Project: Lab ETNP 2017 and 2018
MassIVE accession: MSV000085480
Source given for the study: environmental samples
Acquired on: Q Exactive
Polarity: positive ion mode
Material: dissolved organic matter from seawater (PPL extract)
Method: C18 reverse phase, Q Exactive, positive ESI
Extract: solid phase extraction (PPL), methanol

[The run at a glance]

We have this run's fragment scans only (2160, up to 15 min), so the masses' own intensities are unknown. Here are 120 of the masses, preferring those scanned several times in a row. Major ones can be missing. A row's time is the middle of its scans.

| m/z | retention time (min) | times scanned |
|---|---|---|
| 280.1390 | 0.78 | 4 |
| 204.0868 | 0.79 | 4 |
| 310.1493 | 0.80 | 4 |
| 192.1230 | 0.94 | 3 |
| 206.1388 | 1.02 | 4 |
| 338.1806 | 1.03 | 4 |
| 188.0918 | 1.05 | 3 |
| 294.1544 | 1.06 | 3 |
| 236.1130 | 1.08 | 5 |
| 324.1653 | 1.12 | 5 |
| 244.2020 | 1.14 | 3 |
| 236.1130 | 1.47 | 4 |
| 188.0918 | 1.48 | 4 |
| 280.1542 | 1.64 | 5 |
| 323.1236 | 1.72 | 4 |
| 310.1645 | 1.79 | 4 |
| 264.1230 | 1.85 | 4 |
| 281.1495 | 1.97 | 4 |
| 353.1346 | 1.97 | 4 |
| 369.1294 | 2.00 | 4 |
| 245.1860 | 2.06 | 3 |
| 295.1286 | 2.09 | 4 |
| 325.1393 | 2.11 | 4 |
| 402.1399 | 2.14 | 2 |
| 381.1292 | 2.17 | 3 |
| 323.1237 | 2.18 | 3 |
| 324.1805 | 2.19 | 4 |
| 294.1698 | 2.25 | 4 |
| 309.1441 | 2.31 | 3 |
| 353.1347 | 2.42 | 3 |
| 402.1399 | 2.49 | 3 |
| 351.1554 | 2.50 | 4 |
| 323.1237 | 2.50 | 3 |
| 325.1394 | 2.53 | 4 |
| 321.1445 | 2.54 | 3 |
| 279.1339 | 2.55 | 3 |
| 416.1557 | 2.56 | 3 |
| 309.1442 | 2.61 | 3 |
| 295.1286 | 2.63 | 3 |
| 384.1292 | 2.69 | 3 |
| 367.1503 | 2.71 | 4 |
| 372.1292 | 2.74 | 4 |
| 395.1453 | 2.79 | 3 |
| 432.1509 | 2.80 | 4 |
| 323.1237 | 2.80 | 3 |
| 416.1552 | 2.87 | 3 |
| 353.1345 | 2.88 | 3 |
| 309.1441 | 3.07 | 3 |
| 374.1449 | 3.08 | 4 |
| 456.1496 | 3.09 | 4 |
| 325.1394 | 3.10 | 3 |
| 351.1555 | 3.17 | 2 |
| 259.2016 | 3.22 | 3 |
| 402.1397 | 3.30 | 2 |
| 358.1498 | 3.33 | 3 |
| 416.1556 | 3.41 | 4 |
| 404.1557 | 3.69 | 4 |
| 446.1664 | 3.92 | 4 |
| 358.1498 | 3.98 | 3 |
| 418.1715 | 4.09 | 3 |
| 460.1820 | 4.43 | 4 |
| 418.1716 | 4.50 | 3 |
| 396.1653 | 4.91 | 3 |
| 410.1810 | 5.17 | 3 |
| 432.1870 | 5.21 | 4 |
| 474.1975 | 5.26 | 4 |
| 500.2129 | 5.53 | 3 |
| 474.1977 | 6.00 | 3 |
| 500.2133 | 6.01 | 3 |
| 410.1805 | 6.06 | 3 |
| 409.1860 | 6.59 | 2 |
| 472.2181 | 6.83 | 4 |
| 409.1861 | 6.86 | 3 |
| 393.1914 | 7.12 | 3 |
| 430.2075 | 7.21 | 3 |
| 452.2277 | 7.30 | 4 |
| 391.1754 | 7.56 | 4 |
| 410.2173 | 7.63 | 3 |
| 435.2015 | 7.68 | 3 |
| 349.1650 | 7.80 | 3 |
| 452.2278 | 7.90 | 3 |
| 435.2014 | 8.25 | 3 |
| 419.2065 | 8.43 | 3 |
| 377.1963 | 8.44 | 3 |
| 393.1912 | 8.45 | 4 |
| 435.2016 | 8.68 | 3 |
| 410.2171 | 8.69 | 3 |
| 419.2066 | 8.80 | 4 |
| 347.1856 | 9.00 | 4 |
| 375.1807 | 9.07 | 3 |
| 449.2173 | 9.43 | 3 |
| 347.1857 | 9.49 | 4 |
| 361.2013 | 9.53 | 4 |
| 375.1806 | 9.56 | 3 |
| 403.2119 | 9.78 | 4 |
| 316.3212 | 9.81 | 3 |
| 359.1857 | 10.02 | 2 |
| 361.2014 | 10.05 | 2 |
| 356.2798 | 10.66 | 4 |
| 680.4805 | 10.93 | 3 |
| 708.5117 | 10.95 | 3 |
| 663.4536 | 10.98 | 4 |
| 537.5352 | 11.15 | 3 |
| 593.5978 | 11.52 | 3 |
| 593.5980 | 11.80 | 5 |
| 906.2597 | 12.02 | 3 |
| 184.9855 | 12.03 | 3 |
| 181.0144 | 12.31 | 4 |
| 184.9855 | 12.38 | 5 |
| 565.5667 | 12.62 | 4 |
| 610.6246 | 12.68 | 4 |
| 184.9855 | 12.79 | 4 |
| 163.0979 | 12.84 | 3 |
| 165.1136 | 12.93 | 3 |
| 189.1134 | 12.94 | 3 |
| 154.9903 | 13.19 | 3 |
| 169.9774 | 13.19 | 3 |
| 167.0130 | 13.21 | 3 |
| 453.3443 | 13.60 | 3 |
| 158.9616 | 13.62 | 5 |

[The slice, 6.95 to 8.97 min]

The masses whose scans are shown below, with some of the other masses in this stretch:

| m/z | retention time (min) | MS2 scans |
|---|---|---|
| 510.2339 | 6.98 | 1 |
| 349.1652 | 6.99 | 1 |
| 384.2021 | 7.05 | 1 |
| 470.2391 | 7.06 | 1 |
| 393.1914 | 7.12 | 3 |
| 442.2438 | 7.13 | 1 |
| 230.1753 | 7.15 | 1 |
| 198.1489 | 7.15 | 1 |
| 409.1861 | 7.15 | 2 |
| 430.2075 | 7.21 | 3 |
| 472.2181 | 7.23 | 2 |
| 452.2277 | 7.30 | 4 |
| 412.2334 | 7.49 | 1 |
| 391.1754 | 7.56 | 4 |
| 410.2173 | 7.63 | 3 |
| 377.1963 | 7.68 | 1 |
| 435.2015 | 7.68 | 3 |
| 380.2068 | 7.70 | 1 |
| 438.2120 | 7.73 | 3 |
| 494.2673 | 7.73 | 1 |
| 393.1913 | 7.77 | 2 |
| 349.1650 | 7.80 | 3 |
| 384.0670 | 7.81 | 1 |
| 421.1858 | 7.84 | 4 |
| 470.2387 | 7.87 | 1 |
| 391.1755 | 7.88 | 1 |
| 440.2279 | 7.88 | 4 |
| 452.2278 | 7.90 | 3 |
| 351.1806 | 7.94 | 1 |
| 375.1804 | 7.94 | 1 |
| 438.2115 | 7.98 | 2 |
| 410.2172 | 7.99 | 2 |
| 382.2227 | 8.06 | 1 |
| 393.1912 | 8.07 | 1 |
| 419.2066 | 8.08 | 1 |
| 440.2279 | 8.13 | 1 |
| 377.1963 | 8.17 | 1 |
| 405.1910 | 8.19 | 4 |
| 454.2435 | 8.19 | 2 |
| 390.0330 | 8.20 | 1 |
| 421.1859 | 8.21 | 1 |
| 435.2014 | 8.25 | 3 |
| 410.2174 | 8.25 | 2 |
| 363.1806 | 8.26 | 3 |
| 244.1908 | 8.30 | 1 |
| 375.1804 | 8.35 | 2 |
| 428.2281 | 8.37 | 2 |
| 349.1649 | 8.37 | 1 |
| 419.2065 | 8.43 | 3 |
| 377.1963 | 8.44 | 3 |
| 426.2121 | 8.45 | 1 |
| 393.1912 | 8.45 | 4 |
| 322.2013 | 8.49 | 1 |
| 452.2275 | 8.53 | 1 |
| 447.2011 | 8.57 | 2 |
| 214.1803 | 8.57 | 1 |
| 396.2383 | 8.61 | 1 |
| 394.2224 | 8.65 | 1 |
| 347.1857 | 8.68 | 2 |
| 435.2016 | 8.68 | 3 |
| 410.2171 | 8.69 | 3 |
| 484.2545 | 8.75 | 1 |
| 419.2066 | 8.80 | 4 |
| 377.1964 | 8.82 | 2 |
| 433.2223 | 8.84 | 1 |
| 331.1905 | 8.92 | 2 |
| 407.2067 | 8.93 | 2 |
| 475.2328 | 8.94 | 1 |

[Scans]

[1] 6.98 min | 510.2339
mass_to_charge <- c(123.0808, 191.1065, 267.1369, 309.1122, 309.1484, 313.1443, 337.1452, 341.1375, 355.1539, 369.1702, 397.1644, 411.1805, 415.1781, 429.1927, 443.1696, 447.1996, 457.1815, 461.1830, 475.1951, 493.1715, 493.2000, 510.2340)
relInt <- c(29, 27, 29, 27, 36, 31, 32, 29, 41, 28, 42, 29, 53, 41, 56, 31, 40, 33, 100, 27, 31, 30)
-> Tentative composition C25H36NO10+. Estimated probability 0.81.
Peak formulas, by exact mass: 123.0808 = C8H11O+ | 191.1065 = C12H15O2+ | 267.1369 = C18H19O2+ | 313.1443 = C19H21O4+ | 369.1702 = C22H25O5+ | 397.1644 = C23H25O6+ | 411.1805 = C24H27O6+ | 429.1927 = C24H29O7+ | 443.1696 = C24H27O8+ | 447.1996 = C24H31O8+ (loss of CH5NO2) | 475.1951 = C25H31O9+ (loss of H2O + NH3) | 510.2340 = C25H36NO10+ precursor

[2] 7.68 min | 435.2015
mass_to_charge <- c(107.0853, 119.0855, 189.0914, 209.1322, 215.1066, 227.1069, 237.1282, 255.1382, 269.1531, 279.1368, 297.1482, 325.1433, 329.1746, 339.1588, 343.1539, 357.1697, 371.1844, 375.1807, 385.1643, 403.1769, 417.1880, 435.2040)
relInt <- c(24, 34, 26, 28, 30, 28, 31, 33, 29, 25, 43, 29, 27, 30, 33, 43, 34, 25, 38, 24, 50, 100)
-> The ion is C23H31O8+. Estimated probability 1.00.
Peak formulas, by exact mass: 107.0853 = C8H11+ | 119.0855 = C9H11+ | 189.0914 = C12H13O2+ | 209.1322 = C16H17+ | 215.1066 = C14H15O2+ | 227.1069 = C15H15O2+ | 237.1282 = C17H17O+ | 255.1382 = C17H19O2+ | 269.1531 = C18H21O2+ | 297.1482 = C19H21O3+ | 325.1433 = C20H21O4+ | 329.1746 = C20H25O4+ | 339.1588 = C21H23O4+ | 343.1539 = C20H23O5+ (loss of C3H8O3) | 357.1697 = C21H25O5+ (loss of C2H6O3) | 371.1844 = C22H27O5+ (loss of CH2O2 + H2O) | 375.1807 = C21H27O6+ (loss of C2H4O2) | 385.1643 = C22H25O6+ | 403.1769 = C22H27O7+ (loss of CH4O) | 435.2040 = C23H31O8+ precursor

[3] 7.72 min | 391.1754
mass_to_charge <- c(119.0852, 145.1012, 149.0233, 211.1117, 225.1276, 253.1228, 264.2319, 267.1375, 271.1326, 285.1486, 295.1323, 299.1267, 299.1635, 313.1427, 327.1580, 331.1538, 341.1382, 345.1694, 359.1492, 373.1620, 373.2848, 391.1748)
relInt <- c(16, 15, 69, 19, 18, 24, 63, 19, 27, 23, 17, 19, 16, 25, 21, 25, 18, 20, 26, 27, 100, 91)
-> Likely formula C21H26O7 ([M+H]+, ion C21H27O7+). Estimated probability 0.85.
Ranked candidates for C21H26O7 [M+H]+: Salvinorin B, COC(=O)C1CC(O)C(=O)C2C1(C)CCC1C(=O)OC(c3ccoc3)CC12C (0.49) | C=C1CC23CC1(O)CCC2C12C=COC(O1)C(C)(C(=O)OC)C2C3C(=O)OC (0.12) | none of these (0.39)
Peak formulas, by exact mass: 119.0852 = C9H11+ | 145.1012 = C11H13+ | 149.0233 = C8H5O3+ | 211.1117 = C15H15O+ | 225.1276 = C16H17O+ | 253.1228 = C17H17O2+ | 267.1375 = C18H19O2+ | 271.1326 = C17H19O3+ | 285.1486 = C18H21O3+ | 295.1323 = C19H19O3+ | 299.1267 = C18H19O4+ (loss of C3H8O3) | 299.1635 = C19H23O3+ (loss of C2H4O4) | 313.1427 = C19H21O4+ (loss of C2H6O3) | 327.1580 = C20H23O4+ (loss of CH2O2 + H2O) | 331.1538 = C19H23O5+ (loss of C2H4O2) | 341.1382 = C20H21O5+ | 345.1694 = C20H25O5+ (loss of CH2O2) | 359.1492 = C20H23O6+ (loss of CH4O) | 391.1748 = C21H27O7+ precursor

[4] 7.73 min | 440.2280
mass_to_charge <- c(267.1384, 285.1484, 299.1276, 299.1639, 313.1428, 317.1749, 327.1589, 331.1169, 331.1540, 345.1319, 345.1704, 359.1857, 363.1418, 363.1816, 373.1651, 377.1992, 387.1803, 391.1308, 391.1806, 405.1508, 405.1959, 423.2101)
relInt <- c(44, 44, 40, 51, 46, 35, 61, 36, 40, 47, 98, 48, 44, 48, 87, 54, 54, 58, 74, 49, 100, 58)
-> Likely formula C22H30O8 ([M+NH4]+, ion C22H34NO8+). Estimated probability 0.98.
Peak formulas, by exact mass: 299.1639 = C19H23O3+ | 313.1428 = C19H21O4+ | 317.1749 = C19H25O4+ | 327.1589 = C20H23O4+ | 331.1540 = C19H23O5+ | 345.1319 = C19H21O6+ | 345.1704 = C20H25O5+ | 359.1857 = C21H27O5+ | 363.1816 = C20H27O6+ (loss of C2H7NO2) | 373.1651 = C21H25O6+ | 387.1803 = C22H27O6+ (loss of 2 H2O + NH3)

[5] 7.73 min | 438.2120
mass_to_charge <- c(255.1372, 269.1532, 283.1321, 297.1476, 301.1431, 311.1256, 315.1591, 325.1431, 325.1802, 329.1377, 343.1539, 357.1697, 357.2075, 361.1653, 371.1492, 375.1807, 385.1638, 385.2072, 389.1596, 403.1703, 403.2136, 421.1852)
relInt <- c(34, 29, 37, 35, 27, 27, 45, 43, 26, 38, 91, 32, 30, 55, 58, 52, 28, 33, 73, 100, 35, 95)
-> Likely formula C22H28O8 ([M+NH4]+, ion C22H32NO8+). Estimated probability 0.95.
Peak formulas, by exact mass: 255.1372 = C17H19O2+ | 269.1532 = C18H21O2+ | 297.1476 = C19H21O3+ | 301.1431 = C18H21O4+ | 315.1591 = C19H23O4+ | 325.1431 = C20H21O4+ | 325.1802 = C21H25O3+ | 329.1377 = C19H21O5+ | 343.1539 = C20H23O5+ | 357.1697 = C21H25O5+ | 361.1653 = C20H25O6+ (loss of C2H7NO2) | 371.1492 = C21H23O6+ | 375.1807 = C21H27O6+ (loss of CH5NO2) | 385.1638 = C22H25O6+ (loss of 2 H2O + NH3) | 389.1596 = C21H25O7+ | 421.1852 = C22H29O8+ (loss of NH3)

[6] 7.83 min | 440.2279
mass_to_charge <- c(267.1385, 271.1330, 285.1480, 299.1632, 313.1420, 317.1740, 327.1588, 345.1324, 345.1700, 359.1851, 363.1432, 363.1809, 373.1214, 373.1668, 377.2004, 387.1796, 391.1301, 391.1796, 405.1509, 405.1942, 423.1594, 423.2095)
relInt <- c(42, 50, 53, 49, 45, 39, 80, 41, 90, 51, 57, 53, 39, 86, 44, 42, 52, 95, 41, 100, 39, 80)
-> Likely formula C22H30O8 ([M+NH4]+, ion C22H34NO8+). Estimated probability 0.98.
Peak formulas, by exact mass: 299.1632 = C19H23O3+ | 313.1420 = C19H21O4+ | 317.1740 = C19H25O4+ | 327.1588 = C20H23O4+ | 345.1324 = C19H21O6+ | 345.1700 = C20H25O5+ | 359.1851 = C21H27O5+ | 363.1432 = C19H23O7+ | 363.1809 = C20H27O6+ (loss of C2H7NO2) | 387.1796 = C22H27O6+ (loss of 2 H2O + NH3)

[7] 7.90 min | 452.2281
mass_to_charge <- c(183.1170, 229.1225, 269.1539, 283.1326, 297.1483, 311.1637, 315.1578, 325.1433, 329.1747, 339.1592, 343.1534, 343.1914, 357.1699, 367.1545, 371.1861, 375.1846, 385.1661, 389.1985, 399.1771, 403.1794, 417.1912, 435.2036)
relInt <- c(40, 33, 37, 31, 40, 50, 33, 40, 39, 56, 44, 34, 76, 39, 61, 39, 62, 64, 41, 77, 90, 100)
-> Likely formula C23H30O8 ([M+NH4]+, ion C23H34NO8+). Estimated probability 0.95.
Peak formulas, by exact mass: 183.1170 = C14H15+ | 229.1225 = C15H17O2+ | 269.1539 = C18H21O2+ | 311.1637 = C20H23O3+ | 315.1578 = C19H23O4+ | 325.1433 = C20H21O4+ | 329.1747 = C20H25O4+ | 339.1592 = C21H23O4+ | 343.1534 = C20H23O5+ | 343.1914 = C21H27O4+ | 357.1699 = C21H25O5+ | 367.1545 = C22H23O5+ | 371.1861 = C22H27O5+ | 385.1661 = C22H25O6+ | 417.1912 = C23H29O7+ (loss of H2O + NH3)

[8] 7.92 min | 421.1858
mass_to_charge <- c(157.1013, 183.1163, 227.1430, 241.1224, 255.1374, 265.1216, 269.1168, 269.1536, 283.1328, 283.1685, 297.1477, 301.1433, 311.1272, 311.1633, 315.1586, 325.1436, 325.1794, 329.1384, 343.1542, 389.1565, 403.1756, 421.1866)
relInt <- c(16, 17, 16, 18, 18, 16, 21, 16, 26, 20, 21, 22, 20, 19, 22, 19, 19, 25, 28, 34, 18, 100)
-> Likely formula C22H28O8 ([M+H]+, ion C22H29O8+). Estimated probability 0.85.
Peak formulas, by exact mass: 157.1013 = C12H13+ | 183.1163 = C14H15+ | 227.1430 = C16H19O+ | 241.1224 = C16H17O2+ | 255.1374 = C17H19O2+ | 269.1168 = C17H17O3+ | 269.1536 = C18H21O2+ | 283.1328 = C18H19O3+ | 283.1685 = C19H23O2+ | 297.1477 = C19H21O3+ | 301.1433 = C18H21O4+ | 311.1272 = C19H19O4+ | 311.1633 = C20H23O3+ | 315.1586 = C19H23O4+ | 325.1436 = C20H21O4+ | 325.1794 = C21H25O3+ (loss of CH4O5) | 329.1384 = C19H21O5+ (loss of C3H8O3) | 343.1542 = C20H23O5+ (loss of C2H6O3) | 403.1756 = C22H27O7+ (loss of H2O) | 421.1866 = C22H29O8+ precursor

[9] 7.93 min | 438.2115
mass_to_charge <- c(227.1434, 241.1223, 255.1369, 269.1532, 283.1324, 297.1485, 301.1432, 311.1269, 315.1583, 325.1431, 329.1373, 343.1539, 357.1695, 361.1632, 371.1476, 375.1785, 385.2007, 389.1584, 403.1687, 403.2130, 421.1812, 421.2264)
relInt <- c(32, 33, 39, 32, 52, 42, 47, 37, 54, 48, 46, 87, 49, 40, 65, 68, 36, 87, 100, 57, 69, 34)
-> Likely formula C22H28O8 ([M+NH4]+, ion C22H32NO8+). Estimated probability 0.96.
Peak formulas, by exact mass: 227.1434 = C16H19O+ | 241.1223 = C16H17O2+ | 255.1369 = C17H19O2+ | 269.1532 = C18H21O2+ | 297.1485 = C19H21O3+ | 301.1432 = C18H21O4+ | 311.1269 = C19H19O4+ | 315.1583 = C19H23O4+ | 325.1431 = C20H21O4+ | 329.1373 = C19H21O5+ | 343.1539 = C20H23O5+ | 357.1695 = C21H25O5+ | 361.1632 = C20H25O6+ (loss of C2H7NO2) | 371.1476 = C21H23O6+ | 375.1785 = C21H27O6+ (loss of CH5NO2) | 389.1584 = C21H25O7+

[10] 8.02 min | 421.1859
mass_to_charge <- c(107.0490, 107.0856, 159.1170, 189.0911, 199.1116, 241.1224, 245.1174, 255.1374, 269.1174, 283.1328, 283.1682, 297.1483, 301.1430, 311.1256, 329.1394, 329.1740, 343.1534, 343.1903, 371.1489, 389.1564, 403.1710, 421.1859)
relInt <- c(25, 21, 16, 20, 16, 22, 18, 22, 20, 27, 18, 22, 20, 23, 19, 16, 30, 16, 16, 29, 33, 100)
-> Likely formula C22H28O8 ([M+H]+, ion C22H29O8+). Estimated probability 0.83.
Peak formulas, by exact mass: 107.0490 = C7H7O+ | 107.0856 = C8H11+ | 159.1170 = C12H15+ | 189.0911 = C12H13O2+ | 199.1116 = C14H15O+ | 241.1224 = C16H17O2+ | 245.1174 = C15H17O3+ | 255.1374 = C17H19O2+ | 269.1174 = C17H17O3+ | 283.1328 = C18H19O3+ | 283.1682 = C19H23O2+ | 297.1483 = C19H21O3+ | 301.1430 = C18H21O4+ | 329.1394 = C19H21O5+ (loss of C3H8O3) | 329.1740 = C20H25O4+ (loss of C2H4O4) | 343.1534 = C20H23O5+ (loss of C2H6O3) | 343.1903 = C21H27O4+ (loss of CH2O4) | 371.1489 = C21H23O6+ | 421.1859 = C22H29O8+ precursor

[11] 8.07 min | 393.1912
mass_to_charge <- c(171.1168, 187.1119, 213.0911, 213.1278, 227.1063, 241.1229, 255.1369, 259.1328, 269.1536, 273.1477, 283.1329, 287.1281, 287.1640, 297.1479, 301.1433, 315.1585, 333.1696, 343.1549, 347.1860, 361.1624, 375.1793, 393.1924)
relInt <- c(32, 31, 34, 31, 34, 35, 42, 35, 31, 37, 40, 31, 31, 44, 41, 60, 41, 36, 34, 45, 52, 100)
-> Likely formula C21H28O7 ([M+H]+, ion C21H29O7+). Estimated probability 0.88.
Peak formulas, by exact mass: 171.1168 = C13H15+ | 187.1119 = C13H15O+ | 213.0911 = C14H13O2+ | 213.1278 = C15H17O+ | 227.1063 = C15H15O2+ | 241.1229 = C16H17O2+ | 255.1369 = C17H19O2+ | 259.1328 = C16H19O3+ | 269.1536 = C18H21O2+ | 273.1477 = C17H21O3+ | 283.1329 = C18H19O3+ | 287.1281 = C17H19O4+ | 287.1640 = C18H23O3+ | 297.1479 = C19H21O3+ | 301.1433 = C18H21O4+ (loss of C3H8O3) | 315.1585 = C19H23O4+ (loss of C2H6O3) | 333.1696 = C19H25O5+ (loss of C2H4O2) | 343.1549 = C20H23O5+ | 347.1860 = C20H27O5+ (loss of CH2O2) | 375.1793 = C21H27O6+ (loss of H2O) | 393.1924 = C21H29O7+ precursor

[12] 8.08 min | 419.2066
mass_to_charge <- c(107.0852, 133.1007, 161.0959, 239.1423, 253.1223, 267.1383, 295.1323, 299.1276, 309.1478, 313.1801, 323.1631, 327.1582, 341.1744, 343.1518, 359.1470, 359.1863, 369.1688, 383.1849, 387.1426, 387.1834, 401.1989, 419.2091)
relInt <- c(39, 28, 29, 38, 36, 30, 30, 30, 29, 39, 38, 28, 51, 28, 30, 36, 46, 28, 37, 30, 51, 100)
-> Tentative composition C23H31O7+. Estimated probability 0.88.
Peak formulas, by exact mass: 107.0852 = C8H11+ | 133.1007 = C10H13+ | 161.0959 = C11H13O+ | 239.1423 = C17H19O+ | 253.1223 = C17H17O2+ | 267.1383 = C18H19O2+ | 299.1276 = C18H19O4+ | 309.1478 = C20H21O3+ | 313.1801 = C20H25O3+ | 323.1631 = C21H23O3+ | 327.1582 = C20H23O4+ (loss of C3H8O3) | 341.1744 = C21H25O4+ (loss of C2H6O3) | 359.1863 = C21H27O5+ (loss of C2H4O2) | 369.1688 = C22H25O5+ | 383.1849 = C23H27O5+ (loss of 2 H2O) | 419.2091 = C23H31O7+ precursor

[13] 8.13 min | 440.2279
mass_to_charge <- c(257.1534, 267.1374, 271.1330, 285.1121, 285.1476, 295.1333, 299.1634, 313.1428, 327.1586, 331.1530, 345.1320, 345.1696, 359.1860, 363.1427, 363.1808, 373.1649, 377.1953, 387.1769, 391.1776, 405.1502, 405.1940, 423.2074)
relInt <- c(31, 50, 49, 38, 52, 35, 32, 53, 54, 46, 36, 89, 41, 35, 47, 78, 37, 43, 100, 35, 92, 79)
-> Likely formula C22H30O8 ([M+NH4]+, ion C22H34NO8+). Estimated probability 0.96.
Peak formulas, by exact mass: 257.1534 = C17H21O2+ | 295.1333 = C19H19O3+ | 299.1634 = C19H23O3+ | 313.1428 = C19H21O4+ | 327.1586 = C20H23O4+ | 331.1530 = C19H23O5+ | 345.1320 = C19H21O6+ | 345.1696 = C20H25O5+ | 359.1860 = C21H27O5+ | 363.1427 = C19H23O7+ | 363.1808 = C20H27O6+ (loss of C2H7NO2) | 373.1649 = C21H25O6+ | 377.1953 = C21H29O6+ (loss of CH5NO2)

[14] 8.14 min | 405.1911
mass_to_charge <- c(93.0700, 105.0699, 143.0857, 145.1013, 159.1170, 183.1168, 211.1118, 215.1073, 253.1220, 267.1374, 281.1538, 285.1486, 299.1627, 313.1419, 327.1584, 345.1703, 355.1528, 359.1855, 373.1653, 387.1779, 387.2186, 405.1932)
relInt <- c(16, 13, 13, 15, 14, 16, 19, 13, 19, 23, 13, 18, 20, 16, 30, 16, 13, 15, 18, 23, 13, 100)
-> Likely formula C22H28O7 ([M+H]+, ion C22H29O7+). Estimated probability 0.84.
Peak formulas, by exact mass: 93.0700 = C7H9+ | 105.0699 = C8H9+ | 143.0857 = C11H11+ | 145.1013 = C11H13+ | 159.1170 = C12H15+ | 183.1168 = C14H15+ | 211.1118 = C15H15O+ | 215.1073 = C14H15O2+ | 253.1220 = C17H17O2+ | 267.1374 = C18H19O2+ | 281.1538 = C19H21O2+ | 285.1486 = C18H21O3+ | 327.1584 = C20H23O4+ (loss of C2H6O3) | 345.1703 = C20H25O5+ (loss of C2H4O2) | 355.1528 = C21H23O5+ | 359.1855 = C21H27O5+ (loss of CH2O2) | 373.1653 = C21H25O6+ (loss of CH4O) | 405.1932 = C22H29O7+ precursor

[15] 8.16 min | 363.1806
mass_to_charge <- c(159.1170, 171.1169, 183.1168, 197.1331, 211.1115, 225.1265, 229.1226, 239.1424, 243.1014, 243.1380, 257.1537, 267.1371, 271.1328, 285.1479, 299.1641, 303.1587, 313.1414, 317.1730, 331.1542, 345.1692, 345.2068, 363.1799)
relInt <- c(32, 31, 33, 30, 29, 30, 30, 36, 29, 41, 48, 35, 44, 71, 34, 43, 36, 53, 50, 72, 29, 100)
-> Likely formula C20H26O6 ([M+H]+, ion C20H27O6+). Estimated probability 0.90.
Peak formulas, by exact mass: 159.1170 = C12H15+ | 171.1169 = C13H15+ | 183.1168 = C14H15+ | 197.1331 = C15H17+ | 211.1115 = C15H15O+ | 225.1265 = C16H17O+ | 229.1226 = C15H17O2+ | 239.1424 = C17H19O+ | 243.1014 = C15H15O3+ | 243.1380 = C16H19O2+ | 257.1537 = C17H21O2+ | 267.1371 = C18H19O2+ | 271.1328 = C17H19O3+ (loss of C3H8O3) | 285.1479 = C18H21O3+ (loss of C2H6O3) | 299.1641 = C19H23O3+ (loss of CH2O2 + H2O) | 303.1587 = C18H23O4+ (loss of C2H4O2) | 331.1542 = C19H23O5+ (loss of CH4O) | 345.1692 = C20H25O5+ (loss of H2O) | 363.1799 = C20H27O6+ precursor

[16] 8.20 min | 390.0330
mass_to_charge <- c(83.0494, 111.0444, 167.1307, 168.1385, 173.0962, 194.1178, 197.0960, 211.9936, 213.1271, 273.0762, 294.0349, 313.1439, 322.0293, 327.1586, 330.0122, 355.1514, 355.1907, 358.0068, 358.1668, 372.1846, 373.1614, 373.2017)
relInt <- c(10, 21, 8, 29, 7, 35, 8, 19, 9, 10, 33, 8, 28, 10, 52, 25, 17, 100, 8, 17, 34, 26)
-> Formula candidates: C16H18Cl2NO4S+, score 0.11. Precursor loses CH4O to 358.0068, C2H4O2 to 330.0122. Small ions: 168.1385 C10H18NO+, 111.0444 C6H7O2+, 83.0494 C5H7O+.

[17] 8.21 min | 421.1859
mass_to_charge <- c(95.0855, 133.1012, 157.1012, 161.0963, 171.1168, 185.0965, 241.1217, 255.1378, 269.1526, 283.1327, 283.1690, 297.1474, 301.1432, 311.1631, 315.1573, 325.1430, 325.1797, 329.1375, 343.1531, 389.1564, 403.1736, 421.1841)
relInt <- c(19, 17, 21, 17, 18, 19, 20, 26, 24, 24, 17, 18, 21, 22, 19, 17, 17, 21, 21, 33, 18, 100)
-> Likely formula C22H28O8 ([M+H]+, ion C22H29O8+). Estimated probability 0.85.
Peak formulas, by exact mass: 95.0855 = C7H11+ | 133.1012 = C10H13+ | 157.1012 = C12H13+ | 161.0963 = C11H13O+ | 171.1168 = C13H15+ | 185.0965 = C13H13O+ | 241.1217 = C16H17O2+ | 255.1378 = C17H19O2+ | 269.1526 = C18H21O2+ | 283.1327 = C18H19O3+ | 283.1690 = C19H23O2+ | 297.1474 = C19H21O3+ | 301.1432 = C18H21O4+ | 311.1631 = C20H23O3+ | 325.1430 = C20H21O4+ | 325.1797 = C21H25O3+ (loss of CH4O5) | 329.1375 = C19H21O5+ (loss of C3H8O3) | 343.1531 = C20H23O5+ (loss of C2H6O3) | 403.1736 = C22H27O7+ (loss of H2O) | 421.1841 = C22H29O8+ precursor

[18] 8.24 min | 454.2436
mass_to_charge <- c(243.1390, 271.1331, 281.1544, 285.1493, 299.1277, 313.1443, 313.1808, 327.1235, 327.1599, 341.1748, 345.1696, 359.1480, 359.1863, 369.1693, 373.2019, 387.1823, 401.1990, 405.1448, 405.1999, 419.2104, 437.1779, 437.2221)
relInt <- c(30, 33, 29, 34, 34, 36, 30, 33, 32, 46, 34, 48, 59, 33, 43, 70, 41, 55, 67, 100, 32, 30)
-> Likely formula C23H32O8 ([M+NH4]+, ion C23H36NO8+).

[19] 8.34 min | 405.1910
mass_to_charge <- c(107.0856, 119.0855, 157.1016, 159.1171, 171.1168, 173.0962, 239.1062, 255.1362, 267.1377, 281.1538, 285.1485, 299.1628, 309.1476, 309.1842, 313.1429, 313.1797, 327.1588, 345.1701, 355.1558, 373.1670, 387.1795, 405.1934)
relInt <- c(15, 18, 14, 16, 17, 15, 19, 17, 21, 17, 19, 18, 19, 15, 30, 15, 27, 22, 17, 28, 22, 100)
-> Precursor loses H2O to 387.1795, C2H4O2 to 345.1701. Small ions: 171.1168 C13H15+, 159.1171 C12H15+, 157.1016 C12H13+, 119.0855 C9H11+, 107.0856 C8H11+.

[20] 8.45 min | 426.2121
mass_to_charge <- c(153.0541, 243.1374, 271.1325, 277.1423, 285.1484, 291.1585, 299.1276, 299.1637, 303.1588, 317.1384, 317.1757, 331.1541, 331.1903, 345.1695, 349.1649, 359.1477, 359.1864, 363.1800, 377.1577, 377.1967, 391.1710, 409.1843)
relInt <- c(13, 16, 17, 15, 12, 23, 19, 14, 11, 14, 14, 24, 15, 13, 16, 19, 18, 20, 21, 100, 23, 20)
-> Likely formula C21H28O8 ([M+NH4]+, ion C21H32NO8+). Estimated probability 0.94.
Peak formulas, by exact mass: 153.0541 = C8H9O3+ | 243.1374 = C16H19O2+ | 277.1423 = C16H21O4+ | 285.1484 = C18H21O3+ | 291.1585 = C17H23O4+ | 299.1276 = C18H19O4+ | 299.1637 = C19H23O3+ | 303.1588 = C18H23O4+ | 317.1384 = C18H21O5+ | 317.1757 = C19H25O4+ | 331.1541 = C19H23O5+ | 331.1903 = C20H27O4+ (loss of CH5NO4) | 345.1695 = C20H25O5+ | 349.1649 = C19H25O6+ (loss of C2H7NO2) | 359.1477 = C20H23O6+ | 363.1800 = C20H27O6+ (loss of CH5NO2) | 377.1577 = C20H25O7+ | 409.1843 = C21H29O8+ (loss of NH3)

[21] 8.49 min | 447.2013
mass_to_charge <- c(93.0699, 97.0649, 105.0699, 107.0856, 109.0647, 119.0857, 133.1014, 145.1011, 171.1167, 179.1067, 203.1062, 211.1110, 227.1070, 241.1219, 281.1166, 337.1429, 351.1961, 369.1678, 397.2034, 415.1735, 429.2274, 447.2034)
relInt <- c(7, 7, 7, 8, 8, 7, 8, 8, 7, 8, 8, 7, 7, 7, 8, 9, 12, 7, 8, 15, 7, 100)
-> Tentative composition C24H31O8+. Estimated probability 0.89.
Peak formulas, by exact mass: 93.0699 = C7H9+ | 97.0649 = C6H9O+ | 105.0699 = C8H9+ | 107.0856 = C8H11+ | 109.0647 = C7H9O+ | 119.0857 = C9H11+ | 133.1014 = C10H13+ | 145.1011 = C11H13+ | 171.1167 = C13H15+ | 179.1067 = C11H15O2+ | 203.1062 = C13H15O2+ | 211.1110 = C15H15O+ | 227.1070 = C15H15O2+ | 241.1219 = C16H17O2+ | 281.1166 = C18H17O3+ | 337.1429 = C21H21O4+ | 351.1961 = C23H27O3+ (loss of CH4O5) | 415.1735 = C23H27O7+ (loss of CH4O) | 447.2034 = C24H31O8+ precursor

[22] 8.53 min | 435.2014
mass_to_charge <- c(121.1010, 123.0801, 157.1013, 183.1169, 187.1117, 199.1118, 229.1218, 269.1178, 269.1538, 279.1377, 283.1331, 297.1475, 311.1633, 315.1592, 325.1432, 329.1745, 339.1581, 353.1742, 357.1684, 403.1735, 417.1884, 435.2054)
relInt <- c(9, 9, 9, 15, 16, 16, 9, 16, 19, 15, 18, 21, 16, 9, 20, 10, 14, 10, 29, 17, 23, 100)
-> Small ions: 157.1013 C12H13+, 121.1010 C9H13+.

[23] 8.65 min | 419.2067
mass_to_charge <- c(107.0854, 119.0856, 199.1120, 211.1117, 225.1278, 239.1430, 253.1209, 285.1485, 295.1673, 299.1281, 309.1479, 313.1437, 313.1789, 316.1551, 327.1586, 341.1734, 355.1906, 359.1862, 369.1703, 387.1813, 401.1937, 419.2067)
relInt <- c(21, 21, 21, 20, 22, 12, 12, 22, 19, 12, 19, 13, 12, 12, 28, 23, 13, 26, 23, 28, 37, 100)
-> The ion is C23H31O7+. Estimated probability 0.94.
Peak formulas, by exact mass: 107.0854 = C8H11+ | 119.0856 = C9H11+ | 199.1120 = C14H15O+ | 211.1117 = C15H15O+ | 225.1278 = C16H17O+ | 239.1430 = C17H19O+ | 285.1485 = C18H21O3+ | 299.1281 = C18H19O4+ | 309.1479 = C20H21O3+ | 313.1437 = C19H21O4+ | 313.1789 = C20H25O3+ | 327.1586 = C20H23O4+ (loss of C3H8O3) | 341.1734 = C21H25O4+ (loss of C2H6O3) | 355.1906 = C22H27O4+ (loss of CH2O2 + H2O) | 359.1862 = C21H27O5+ (loss of C2H4O2) | 369.1703 = C22H25O5+ | 387.1813 = C22H27O6+ (loss of CH4O) | 419.2067 = C23H31O7+ precursor

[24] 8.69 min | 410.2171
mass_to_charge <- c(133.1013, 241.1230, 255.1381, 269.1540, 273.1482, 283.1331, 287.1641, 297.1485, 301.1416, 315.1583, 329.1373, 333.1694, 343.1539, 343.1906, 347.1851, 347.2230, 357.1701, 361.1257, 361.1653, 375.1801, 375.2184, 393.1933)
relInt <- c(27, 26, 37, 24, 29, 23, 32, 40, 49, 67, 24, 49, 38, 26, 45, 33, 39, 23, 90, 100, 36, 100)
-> Likely formula C21H28O7 ([M+NH4]+, ion C21H32NO7+). Estimated probability 0.96.
Peak formulas, by exact mass: 133.1013 = C10H13+ | 269.1540 = C18H21O2+ | 273.1482 = C17H21O3+ | 283.1331 = C18H19O3+ | 287.1641 = C18H23O3+ | 297.1485 = C19H21O3+ | 315.1583 = C19H23O4+ | 329.1373 = C19H21O5+ | 333.1694 = C19H25O5+ (loss of C2H7NO2) | 343.1539 = C20H23O5+ | 347.1851 = C20H27O5+ (loss of CH5NO2) | 357.1701 = C21H25O5+ (loss of 2 H2O + NH3) | 361.1653 = C20H25O6+ | 375.1801 = C21H27O6+ (loss of H2O + NH3)

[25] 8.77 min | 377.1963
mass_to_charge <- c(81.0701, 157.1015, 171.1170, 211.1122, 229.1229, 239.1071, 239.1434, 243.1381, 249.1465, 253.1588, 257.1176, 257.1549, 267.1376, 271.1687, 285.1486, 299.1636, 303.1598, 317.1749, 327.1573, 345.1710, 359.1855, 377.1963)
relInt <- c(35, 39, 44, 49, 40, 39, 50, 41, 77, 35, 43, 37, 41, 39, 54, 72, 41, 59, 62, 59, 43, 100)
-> Likely formula C21H28O6 ([M+H]+, ion C21H29O6+). Estimated probability 0.87.
Peak formulas, by exact mass: 81.0701 = C6H9+ | 157.1015 = C12H13+ | 171.1170 = C13H15+ | 211.1122 = C15H15O+ | 229.1229 = C15H17O2+ | 239.1434 = C17H19O+ | 243.1381 = C16H19O2+ | 253.1588 = C18H21O+ | 257.1176 = C16H17O3+ | 257.1549 = C17H21O2+ | 267.1376 = C18H19O2+ | 271.1687 = C18H23O2+ | 285.1486 = C18H21O3+ (loss of C3H8O3) | 299.1636 = C19H23O3+ (loss of C2H6O3) | 303.1598 = C18H23O4+ (loss of C3H6O2) | 317.1749 = C19H25O4+ (loss of C2H4O2) | 345.1710 = C20H25O5+ (loss of CH4O) | 359.1855 = C21H27O5+ (loss of H2O) | 377.1963 = C21H29O6+ precursor

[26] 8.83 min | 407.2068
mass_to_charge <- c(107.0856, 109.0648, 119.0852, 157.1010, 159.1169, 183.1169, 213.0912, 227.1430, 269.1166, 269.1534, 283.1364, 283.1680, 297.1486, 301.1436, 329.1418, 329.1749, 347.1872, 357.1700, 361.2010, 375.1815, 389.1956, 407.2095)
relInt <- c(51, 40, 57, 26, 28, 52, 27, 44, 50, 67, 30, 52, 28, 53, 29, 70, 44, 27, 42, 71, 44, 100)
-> Likely formula C22H30O7 ([M+H]+, ion C22H31O7+). Estimated probability 0.85.
Peak formulas, by exact mass: 107.0856 = C8H11+ | 109.0648 = C7H9O+ | 119.0852 = C9H11+ | 157.1010 = C12H13+ | 159.1169 = C12H15+ | 183.1169 = C14H15+ | 213.0912 = C14H13O2+ | 227.1430 = C16H19O+ | 269.1534 = C18H21O2+ | 283.1680 = C19H23O2+ | 297.1486 = C19H21O3+ | 301.1436 = C18H21O4+ | 329.1749 = C20H25O4+ (loss of C2H6O3) | 357.1700 = C21H25O5+ | 361.2010 = C21H29O5+ (loss of CH2O2) | 375.1815 = C21H27O6+ (loss of CH4O) | 389.1956 = C22H29O6+ (loss of H2O) | 407.2095 = C22H31O7+ precursor

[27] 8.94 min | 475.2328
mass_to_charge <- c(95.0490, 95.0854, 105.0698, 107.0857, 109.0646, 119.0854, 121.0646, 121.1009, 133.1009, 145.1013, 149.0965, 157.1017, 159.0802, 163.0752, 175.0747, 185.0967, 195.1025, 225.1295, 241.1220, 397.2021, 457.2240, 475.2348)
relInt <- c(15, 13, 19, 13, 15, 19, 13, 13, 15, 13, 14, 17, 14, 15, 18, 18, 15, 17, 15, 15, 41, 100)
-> The ion is C26H35O8+. Estimated probability 0.97.
Ranked candidates for C26H34O8 [M+H]+: Terreustoxin E, C=C1CC2C3(C)CCC(=O)C(C)(C)C3C(=O)C(O)C2(C)C2(C(=O)OC)C(=O)C(C)OC(=O)C12C (0.08) | Terretonin D, C=C1CC2C3(C)CCC(=O)C(C)(C)C3C(=O)C(O)C2(C)C2C(=O)OC(C)(C(=O)OC)C(=O)C12C (0.07) | Picrasin A, COC1=CC(C)C2CC3OC(=O)CC4C(C)(C(=O)C5COC(=O)C5)CC(O)C(C2(C)C1=O)C34C (0.04) | none of these (0.81)
Peak formulas, by exact mass: 95.0490 = C6H7O+ | 95.0854 = C7H11+ | 105.0698 = C8H9+ | 107.0857 = C8H11+ | 109.0646 = C7H9O+ | 119.0854 = C9H11+ | 121.0646 = C8H9O+ | 121.1009 = C9H13+ | 133.1009 = C10H13+ | 145.1013 = C11H13+ | 149.0965 = C10H13O+ | 157.1017 = C12H13+ | 159.0802 = C11H11O+ | 163.0752 = C10H11O2+ | 175.0747 = C11H11O2+ | 185.0967 = C13H13O+ | 195.1025 = C11H15O3+ | 241.1220 = C16H17O2+ | 397.2021 = C24H29O5+ (loss of C2H6O3) | 457.2240 = C26H33O7+ (loss of H2O) | 475.2348 = C26H35O8+ precursor

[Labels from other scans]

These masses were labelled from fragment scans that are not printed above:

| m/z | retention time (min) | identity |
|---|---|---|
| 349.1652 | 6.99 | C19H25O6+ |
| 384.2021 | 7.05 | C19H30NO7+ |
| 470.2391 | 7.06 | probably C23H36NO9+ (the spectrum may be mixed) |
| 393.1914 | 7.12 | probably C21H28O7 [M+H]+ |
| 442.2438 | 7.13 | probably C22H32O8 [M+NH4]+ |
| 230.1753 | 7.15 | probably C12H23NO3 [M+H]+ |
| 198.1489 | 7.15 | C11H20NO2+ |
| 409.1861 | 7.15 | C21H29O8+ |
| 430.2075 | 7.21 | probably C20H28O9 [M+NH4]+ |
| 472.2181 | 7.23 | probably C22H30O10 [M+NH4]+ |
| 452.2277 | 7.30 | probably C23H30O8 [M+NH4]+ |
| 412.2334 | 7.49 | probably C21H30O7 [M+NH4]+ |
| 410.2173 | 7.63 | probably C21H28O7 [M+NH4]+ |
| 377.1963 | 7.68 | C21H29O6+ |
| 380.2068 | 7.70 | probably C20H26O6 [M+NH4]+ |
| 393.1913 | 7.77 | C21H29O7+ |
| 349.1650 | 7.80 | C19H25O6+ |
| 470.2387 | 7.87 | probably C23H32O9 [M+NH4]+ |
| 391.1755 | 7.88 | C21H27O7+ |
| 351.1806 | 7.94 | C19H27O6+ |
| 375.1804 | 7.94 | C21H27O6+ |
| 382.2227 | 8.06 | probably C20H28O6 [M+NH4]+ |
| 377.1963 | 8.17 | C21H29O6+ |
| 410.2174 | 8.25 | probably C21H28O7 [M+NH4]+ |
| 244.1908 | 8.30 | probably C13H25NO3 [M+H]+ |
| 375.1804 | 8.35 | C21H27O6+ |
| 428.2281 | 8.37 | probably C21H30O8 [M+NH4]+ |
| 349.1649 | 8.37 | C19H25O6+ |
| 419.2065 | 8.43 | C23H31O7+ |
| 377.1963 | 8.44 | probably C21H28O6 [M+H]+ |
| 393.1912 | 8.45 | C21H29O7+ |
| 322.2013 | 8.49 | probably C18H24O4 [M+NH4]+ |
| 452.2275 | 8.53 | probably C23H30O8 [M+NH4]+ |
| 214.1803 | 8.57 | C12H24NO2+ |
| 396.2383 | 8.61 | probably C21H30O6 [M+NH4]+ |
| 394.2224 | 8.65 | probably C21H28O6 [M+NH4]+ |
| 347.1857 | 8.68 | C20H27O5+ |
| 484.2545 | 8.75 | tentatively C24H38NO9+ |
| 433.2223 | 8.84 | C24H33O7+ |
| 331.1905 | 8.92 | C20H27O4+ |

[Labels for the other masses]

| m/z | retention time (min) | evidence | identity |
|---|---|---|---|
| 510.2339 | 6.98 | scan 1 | tentatively C25H36NO10+ |
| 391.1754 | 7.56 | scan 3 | probably C21H26O7 [M+H]+ |
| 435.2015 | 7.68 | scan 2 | C23H31O8+ |
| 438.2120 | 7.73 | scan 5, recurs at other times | probably C22H28O8 [M+NH4]+ (perhaps background, or a peak's tail) |
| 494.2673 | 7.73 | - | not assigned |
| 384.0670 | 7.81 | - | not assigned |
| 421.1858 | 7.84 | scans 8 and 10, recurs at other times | probably C22H28O8 [M+H]+ (perhaps background, or a peak's tail) |
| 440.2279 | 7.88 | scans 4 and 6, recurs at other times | probably C22H30O8 [M+NH4]+ (perhaps background, or a peak's tail) |
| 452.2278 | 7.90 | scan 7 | probably C23H30O8 [M+NH4]+ |
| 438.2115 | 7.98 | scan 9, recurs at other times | probably C22H28O8 [M+NH4]+ (perhaps background, or a peak's tail) |
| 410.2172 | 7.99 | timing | probably [M+NH4]+ of the molecule that gives 393.1912 (C21H28O7) |
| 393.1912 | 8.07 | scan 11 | probably C21H28O7 [M+H]+ |
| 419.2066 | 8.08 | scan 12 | tentatively C23H31O7+ |
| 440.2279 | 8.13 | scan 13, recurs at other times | probably C22H30O8 [M+NH4]+ (perhaps background, or a peak's tail) |
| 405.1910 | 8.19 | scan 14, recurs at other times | probably C22H28O7 [M+H]+ (perhaps background, or a peak's tail) |
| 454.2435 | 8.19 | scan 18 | probably C23H32O8 [M+NH4]+ |
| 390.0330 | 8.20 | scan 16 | not assigned |
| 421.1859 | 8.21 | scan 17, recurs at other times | probably C22H28O8 [M+H]+ (perhaps background, or a peak's tail) |
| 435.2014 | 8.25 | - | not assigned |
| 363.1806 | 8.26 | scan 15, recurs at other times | probably C20H26O6 [M+H]+ (perhaps background, or a peak's tail) |
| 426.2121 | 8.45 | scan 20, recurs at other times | probably C21H28O8 [M+NH4]+ (perhaps background, or a peak's tail) |
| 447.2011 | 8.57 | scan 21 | tentatively C24H31O8+ |
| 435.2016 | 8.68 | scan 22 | not assigned |
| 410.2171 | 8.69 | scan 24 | probably C21H28O7 [M+NH4]+ |
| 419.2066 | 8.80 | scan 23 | C23H31O7+ |
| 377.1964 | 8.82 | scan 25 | probably C21H28O6 [M+H]+ |
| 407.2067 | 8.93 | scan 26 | probably C22H30O7 [M+H]+ |
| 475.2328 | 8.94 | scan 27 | C26H35O8+ |

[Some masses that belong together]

- At 8.07 min, 2 masses probably come from one molecule, C21H28O7: 393.1912 [M+H]+ and 410.2172 [M+NH4]+.